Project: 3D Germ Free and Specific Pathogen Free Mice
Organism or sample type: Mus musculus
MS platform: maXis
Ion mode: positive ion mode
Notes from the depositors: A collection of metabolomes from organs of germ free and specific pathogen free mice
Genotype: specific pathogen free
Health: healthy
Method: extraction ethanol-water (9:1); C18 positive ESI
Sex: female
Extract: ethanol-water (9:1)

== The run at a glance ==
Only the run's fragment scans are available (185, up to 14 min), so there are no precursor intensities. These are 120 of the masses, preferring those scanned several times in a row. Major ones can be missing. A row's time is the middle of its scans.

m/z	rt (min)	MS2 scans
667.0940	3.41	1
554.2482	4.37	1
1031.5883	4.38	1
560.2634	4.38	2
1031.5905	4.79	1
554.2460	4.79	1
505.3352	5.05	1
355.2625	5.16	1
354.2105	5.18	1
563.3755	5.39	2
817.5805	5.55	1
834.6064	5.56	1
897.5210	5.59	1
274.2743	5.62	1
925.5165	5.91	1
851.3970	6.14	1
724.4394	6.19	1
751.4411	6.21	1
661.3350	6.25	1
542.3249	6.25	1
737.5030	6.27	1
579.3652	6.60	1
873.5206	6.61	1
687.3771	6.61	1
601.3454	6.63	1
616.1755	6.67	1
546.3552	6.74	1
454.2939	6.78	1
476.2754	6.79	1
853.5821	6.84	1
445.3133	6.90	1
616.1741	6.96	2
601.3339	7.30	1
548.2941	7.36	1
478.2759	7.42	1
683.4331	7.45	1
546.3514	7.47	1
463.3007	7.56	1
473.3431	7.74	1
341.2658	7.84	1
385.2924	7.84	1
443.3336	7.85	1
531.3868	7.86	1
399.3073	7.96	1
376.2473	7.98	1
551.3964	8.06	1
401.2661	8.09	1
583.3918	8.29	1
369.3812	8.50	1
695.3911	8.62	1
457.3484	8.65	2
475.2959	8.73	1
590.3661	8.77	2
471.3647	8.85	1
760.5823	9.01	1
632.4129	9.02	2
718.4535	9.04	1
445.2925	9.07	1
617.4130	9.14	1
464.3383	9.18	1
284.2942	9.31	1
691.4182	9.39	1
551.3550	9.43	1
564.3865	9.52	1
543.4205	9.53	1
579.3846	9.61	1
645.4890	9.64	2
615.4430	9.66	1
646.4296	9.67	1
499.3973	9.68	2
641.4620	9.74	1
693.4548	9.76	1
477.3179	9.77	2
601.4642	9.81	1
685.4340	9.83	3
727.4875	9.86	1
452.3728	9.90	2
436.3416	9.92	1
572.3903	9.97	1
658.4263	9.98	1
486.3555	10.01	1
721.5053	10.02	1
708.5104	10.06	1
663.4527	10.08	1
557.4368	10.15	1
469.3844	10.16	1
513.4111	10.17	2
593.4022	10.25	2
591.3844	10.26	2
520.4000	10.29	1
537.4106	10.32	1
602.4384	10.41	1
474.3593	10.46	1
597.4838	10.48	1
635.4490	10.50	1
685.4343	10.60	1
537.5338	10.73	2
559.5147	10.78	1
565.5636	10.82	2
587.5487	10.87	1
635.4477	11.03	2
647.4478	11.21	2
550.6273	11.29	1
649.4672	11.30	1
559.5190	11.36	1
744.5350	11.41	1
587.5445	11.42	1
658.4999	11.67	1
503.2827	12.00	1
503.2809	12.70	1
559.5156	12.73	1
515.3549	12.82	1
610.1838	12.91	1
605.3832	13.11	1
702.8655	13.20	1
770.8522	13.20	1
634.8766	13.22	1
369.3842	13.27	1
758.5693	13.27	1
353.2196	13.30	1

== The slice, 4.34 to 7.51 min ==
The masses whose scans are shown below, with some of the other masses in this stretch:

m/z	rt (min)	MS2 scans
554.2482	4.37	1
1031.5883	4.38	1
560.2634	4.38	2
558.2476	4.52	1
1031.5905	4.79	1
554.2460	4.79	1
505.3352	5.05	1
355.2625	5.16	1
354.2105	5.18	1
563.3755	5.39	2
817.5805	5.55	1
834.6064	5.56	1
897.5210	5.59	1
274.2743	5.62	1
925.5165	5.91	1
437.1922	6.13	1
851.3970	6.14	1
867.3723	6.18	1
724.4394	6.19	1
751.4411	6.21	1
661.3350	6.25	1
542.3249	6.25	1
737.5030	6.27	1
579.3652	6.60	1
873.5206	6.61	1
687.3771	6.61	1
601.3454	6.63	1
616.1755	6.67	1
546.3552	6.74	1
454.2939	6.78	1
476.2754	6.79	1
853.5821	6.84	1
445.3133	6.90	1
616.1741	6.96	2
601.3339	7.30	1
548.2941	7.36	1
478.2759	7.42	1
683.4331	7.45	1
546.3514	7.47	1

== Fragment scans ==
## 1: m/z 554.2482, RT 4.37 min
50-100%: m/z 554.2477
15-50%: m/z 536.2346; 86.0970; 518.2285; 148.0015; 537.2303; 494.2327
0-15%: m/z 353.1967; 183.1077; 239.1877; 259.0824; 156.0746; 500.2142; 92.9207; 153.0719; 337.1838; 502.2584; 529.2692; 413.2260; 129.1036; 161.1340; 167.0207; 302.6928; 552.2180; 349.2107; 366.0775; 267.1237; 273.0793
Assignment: Neutral losses: 2 H2O to 518.2285. Low-mass fragments fit 86.0970 C5H12N+. Commonly read as 86.0970 (leucine or isoleucine immonium), though other structures fit.

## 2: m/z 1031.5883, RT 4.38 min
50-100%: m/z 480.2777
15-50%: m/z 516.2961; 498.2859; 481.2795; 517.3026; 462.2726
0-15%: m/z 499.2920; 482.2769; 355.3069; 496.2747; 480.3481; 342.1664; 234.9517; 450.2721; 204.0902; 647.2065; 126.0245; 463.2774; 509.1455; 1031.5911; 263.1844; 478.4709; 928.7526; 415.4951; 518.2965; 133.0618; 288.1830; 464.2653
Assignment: Ion formula C52H91N2O14S2+; adduct and structure open. Likely class: Steroids and steroid derivatives.
Chance of each structure for C26H45NO7S [2M+H]+:
- Taurocholic acid, CC(CCC(=O)NCCS(=O)(=O)O)C1CCC2C3C(O)CC4CC(O)CCC4(C)C3CC(O)C12C 16%
- taurohyocholic acid, CC(CCC(=O)NCCS(=O)(=O)O)C1CCC2C3C(O)C(O)C4CC(O)CCC4(C)C3CCC12C 5%
- CC(CCC(=O)NCCS(=O)(=O)O)C1C(O)CC2C3C(O)CC4CC(O)CCC4(C)C3CCC21C 4%
- CC(CC(O)C(=O)NCCS(=O)(=O)O)C1CCC2C3C(O)CC4CC(O)CCC4(C)C3CCC12C 4%
- none of these 71%

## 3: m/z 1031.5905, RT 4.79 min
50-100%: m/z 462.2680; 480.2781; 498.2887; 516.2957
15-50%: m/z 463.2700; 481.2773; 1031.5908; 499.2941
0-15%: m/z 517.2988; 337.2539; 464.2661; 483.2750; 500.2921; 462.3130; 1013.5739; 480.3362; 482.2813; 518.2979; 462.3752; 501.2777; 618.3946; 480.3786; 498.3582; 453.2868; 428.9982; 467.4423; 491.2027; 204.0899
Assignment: Ion formula C52H91N2O14S2+; adduct and structure open. Likely class: Steroids and steroid derivatives.
Peaks:
- 480.3362 = C24H50NO6S+
- 1013.5739 = C52H89N2O13S2+ (H2O lost)
- 1031.5908 = C52H91N2O14S2+ (precursor)

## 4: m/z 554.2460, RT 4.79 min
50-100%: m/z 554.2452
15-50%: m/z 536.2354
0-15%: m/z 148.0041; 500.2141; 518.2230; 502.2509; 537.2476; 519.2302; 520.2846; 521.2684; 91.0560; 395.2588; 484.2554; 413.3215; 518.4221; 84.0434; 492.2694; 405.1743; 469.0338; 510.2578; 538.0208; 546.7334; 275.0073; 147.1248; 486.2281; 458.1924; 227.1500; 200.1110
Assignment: Formula candidates: C27H35F3N3O6+ 0.11. Neutral losses: H2O to 536.2354, CO2 to 510.2578, 3 H2O to 500.2141. Low-mass fragments fit 147.1248 C5H15N4O+.

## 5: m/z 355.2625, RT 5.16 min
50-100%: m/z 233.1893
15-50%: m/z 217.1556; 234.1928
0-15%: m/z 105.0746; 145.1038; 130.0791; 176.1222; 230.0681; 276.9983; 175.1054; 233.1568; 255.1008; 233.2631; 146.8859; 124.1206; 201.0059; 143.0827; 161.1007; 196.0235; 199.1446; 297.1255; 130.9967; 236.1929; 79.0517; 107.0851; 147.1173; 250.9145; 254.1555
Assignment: Best ion formula, uncertain: C24H35O2+.
Peaks:
- 107.0851 = C8H11+
- 147.1173 = C11H15+
- 233.1893 = C16H25O+

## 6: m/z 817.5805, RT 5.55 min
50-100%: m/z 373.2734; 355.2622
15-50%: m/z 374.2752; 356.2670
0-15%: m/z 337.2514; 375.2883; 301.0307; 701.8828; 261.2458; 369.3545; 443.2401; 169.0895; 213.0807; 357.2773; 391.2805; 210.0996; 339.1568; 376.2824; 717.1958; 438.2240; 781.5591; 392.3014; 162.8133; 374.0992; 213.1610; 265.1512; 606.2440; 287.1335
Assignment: Ion formula C48H81O10+; adduct and structure open. Likely class: Steroids and steroid derivatives.
Peaks:
- 337.2514 = C24H33O+
- 355.2622 = C24H35O2+
- 373.2734 = C24H37O3+

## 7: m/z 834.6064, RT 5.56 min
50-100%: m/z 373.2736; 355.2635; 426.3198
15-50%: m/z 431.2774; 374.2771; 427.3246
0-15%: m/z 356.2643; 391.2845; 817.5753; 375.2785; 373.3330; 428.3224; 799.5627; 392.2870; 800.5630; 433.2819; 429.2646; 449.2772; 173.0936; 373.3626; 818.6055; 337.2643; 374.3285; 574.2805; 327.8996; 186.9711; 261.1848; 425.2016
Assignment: Ion formula C48H84NO10+; adduct and structure open. Likely class: Steroids and steroid derivatives.
Peaks:
- 355.2635 = C24H35O2+
- 373.2736 = C24H37O3+
- 373.3330 = C22H45O4+
- 391.2845 = C24H39O4+
- 426.3198 = C24H44NO5+
- 431.2774 = C26H39O5+
- 800.5630 = C47H78NO9+

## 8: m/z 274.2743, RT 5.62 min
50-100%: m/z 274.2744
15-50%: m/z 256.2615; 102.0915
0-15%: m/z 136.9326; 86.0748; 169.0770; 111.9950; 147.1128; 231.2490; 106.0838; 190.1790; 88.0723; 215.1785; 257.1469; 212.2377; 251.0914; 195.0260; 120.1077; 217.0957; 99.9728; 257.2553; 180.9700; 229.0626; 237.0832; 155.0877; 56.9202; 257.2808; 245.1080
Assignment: Best ion formula, uncertain: C16H36NO2+.

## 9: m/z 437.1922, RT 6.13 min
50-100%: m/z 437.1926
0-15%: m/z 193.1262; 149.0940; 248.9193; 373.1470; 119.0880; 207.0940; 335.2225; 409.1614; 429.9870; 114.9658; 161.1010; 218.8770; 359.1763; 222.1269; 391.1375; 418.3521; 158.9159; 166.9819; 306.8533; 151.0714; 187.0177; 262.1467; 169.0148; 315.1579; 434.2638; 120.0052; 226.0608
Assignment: Best ion formula, uncertain: C24H30NaO6+. This scan alone may not settle the call.

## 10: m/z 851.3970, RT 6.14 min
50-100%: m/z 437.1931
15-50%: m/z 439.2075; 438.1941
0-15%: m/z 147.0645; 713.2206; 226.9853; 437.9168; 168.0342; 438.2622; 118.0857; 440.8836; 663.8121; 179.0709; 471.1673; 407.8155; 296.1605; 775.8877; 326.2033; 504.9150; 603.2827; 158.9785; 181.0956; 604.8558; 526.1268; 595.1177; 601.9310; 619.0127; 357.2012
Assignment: Best ion formula, uncertain: C48H60NaO12+. This scan alone may not settle the call.
Peaks:
- 147.0645 = C6H11O4+
- 179.0709 = C10H11O3+
- 437.1931 = C24H30NaO6+
- 438.2622 = C24H38O7+•
- 471.1673 = C25H27O9+
- 595.1177 = C31H24NaO11+
- 603.2827 = C32H43O11+

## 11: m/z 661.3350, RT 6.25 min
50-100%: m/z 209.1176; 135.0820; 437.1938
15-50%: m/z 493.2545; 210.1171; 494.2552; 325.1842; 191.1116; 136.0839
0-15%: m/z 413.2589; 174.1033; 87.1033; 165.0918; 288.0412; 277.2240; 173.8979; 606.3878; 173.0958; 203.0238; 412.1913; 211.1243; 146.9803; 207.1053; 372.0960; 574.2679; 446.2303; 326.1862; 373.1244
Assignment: Best ion formula, uncertain: C39H49O9+. This scan alone may not settle the call.

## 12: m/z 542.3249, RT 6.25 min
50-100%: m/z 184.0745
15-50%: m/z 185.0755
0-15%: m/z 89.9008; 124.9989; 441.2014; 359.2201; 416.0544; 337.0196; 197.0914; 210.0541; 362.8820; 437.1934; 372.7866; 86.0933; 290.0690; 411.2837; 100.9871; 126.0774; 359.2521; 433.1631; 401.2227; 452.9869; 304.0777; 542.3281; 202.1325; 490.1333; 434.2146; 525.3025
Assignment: A weak lead: LPC 20:5, C28H48NO7P, [M+H]+. This scan alone may not settle the call.
Peaks:
- 100.9871 = C3HO4+
- 124.9989 = C2H6O4P+
- 210.0541 = C13H8NO2+
- 441.2014 = C22H34O7P+
- 542.3281 = C28H49NO7P+ (precursor)

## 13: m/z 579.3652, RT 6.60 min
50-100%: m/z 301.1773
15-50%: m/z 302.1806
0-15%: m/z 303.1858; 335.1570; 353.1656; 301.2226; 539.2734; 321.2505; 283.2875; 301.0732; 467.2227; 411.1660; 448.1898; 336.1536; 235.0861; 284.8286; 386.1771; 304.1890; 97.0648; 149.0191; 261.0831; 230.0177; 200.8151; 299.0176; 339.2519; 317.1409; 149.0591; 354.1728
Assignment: Ion formula C34H52NaO6+; adduct and structure open.
Peaks:
- 301.1773 = C17H26NaO3+

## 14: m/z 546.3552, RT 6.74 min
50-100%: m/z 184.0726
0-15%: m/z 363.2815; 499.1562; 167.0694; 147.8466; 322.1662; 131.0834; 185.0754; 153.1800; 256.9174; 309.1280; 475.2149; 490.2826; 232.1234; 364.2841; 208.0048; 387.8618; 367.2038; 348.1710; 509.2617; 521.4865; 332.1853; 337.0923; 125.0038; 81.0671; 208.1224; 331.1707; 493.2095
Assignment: Ion formula C28H53NO7P+; adduct and structure open. Likely class: Glycerophospholipids.
Peaks:
- 167.0694 = C9H11O3+
- 184.0726 = C5H15NO4P+
- 332.1853 = C12H31NO7P+
- 364.2841 = C22H38NO3+

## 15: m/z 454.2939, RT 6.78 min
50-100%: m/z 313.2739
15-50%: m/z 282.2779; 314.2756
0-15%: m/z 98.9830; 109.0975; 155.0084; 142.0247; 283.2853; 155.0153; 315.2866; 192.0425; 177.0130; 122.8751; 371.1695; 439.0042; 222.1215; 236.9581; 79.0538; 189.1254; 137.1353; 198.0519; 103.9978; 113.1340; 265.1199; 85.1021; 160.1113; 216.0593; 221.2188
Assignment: LPE 16:0, C21H44NO7P, [M+H]+; lysophosphatidylethanolamine by its class-specific fragments.
Peaks:
- 79.0538 = C6H7+
- 192.0425 = C6H11NO4P+
- 282.2779 = C18H36NO+
- 313.2739 = C19H37O3+

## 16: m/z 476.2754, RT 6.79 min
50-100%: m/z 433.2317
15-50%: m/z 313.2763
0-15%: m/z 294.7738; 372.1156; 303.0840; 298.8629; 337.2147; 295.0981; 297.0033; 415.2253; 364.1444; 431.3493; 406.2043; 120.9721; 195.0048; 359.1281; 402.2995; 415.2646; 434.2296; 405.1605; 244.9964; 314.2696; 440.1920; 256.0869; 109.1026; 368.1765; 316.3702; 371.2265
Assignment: Comes out with scan 15, and the two masses fit one molecule, C21H44NO7P, as [M+H]+ there and [M+Na]+ here. A weak lead: LPE 16:0, C21H44NO7P, [M+Na]+.

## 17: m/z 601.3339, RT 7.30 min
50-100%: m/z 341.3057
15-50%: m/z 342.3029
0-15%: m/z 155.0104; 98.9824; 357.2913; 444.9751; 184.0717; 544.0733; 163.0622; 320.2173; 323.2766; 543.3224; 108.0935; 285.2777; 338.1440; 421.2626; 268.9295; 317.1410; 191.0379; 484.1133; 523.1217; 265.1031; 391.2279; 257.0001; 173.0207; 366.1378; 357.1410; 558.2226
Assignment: A weak lead: LPI 18:0, C27H53O12P, [M+H]+. This scan alone may not settle the call.
Peaks:
- 155.0104 = C3H8O5P+
- 173.0207 = C3H10O6P+
- 285.2777 = C18H37O2+
- 341.3057 = C21H41O3+

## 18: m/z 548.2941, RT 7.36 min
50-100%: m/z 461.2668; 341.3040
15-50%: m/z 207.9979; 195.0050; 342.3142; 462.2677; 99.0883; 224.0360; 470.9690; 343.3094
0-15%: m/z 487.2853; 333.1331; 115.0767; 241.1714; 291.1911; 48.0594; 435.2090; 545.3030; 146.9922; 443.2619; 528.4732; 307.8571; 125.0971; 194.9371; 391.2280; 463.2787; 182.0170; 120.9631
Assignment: A weak lead: LPS 18:0, C24H48NO9P, [M+Na]+.
Peaks:
- 146.9922 = C4H3O6+
- 207.9979 = C3H8NNaO6P+
- 341.3040 = C21H41O3+
- 342.3142 = C22H41NNa+
- 461.2668 = C23H42O7P+
- 463.2787 = C21H45NaO7P+ (C3H3NO2 lost)

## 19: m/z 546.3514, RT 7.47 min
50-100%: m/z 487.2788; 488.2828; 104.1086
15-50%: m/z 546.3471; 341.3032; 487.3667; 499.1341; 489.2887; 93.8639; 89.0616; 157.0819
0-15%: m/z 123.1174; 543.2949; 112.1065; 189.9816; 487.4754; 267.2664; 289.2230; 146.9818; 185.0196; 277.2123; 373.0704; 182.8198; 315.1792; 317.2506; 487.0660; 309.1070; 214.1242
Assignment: A weak lead: LPC 18:0, C26H54NO7P, [M+Na]+.

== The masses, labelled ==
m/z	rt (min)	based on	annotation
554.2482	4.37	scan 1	unknown
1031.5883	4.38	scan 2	C52H91N2O14S2+
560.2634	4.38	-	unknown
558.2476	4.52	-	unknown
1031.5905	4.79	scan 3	C52H91N2O14S2+
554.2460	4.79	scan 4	unknown
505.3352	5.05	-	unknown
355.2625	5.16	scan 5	tentatively C24H35O2+
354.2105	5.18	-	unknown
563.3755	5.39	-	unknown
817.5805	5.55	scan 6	C48H81O10+
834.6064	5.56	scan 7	C48H84NO10+
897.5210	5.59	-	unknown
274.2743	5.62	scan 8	tentatively C16H36NO2+
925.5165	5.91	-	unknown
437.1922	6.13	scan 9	tentatively C24H30NaO6+
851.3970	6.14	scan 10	tentatively C48H60NaO12+
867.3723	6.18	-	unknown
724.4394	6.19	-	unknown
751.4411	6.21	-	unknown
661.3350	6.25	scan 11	tentatively C39H49O9+
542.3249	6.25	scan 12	tentatively LPC 20:5, C28H48NO7P [M+H]+
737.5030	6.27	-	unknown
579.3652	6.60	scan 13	C34H52NaO6+
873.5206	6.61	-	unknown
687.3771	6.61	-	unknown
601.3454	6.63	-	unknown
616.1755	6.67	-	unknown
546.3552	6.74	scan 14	C28H53NO7P+
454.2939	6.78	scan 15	LPE 16:0, C21H44NO7P [M+H]+
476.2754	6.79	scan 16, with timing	probably [M+Na]+ of the molecule that gives 454.2939 (LPE 16:0)
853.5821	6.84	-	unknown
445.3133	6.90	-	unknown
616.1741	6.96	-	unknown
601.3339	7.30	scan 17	tentatively LPI 18:0, C27H53O12P [M+H]+
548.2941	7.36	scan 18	tentatively LPS 18:0, C24H48NO9P [M+Na]+
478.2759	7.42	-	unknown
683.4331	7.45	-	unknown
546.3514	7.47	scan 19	tentatively LPC 18:0, C26H54NO7P [M+Na]+

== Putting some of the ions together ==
- At 6.78 min, 2 masses probably come from one molecule, LPE 16:0 (C21H44NO7P): 454.2939 [M+H]+ and 476.2754 [M+Na]+.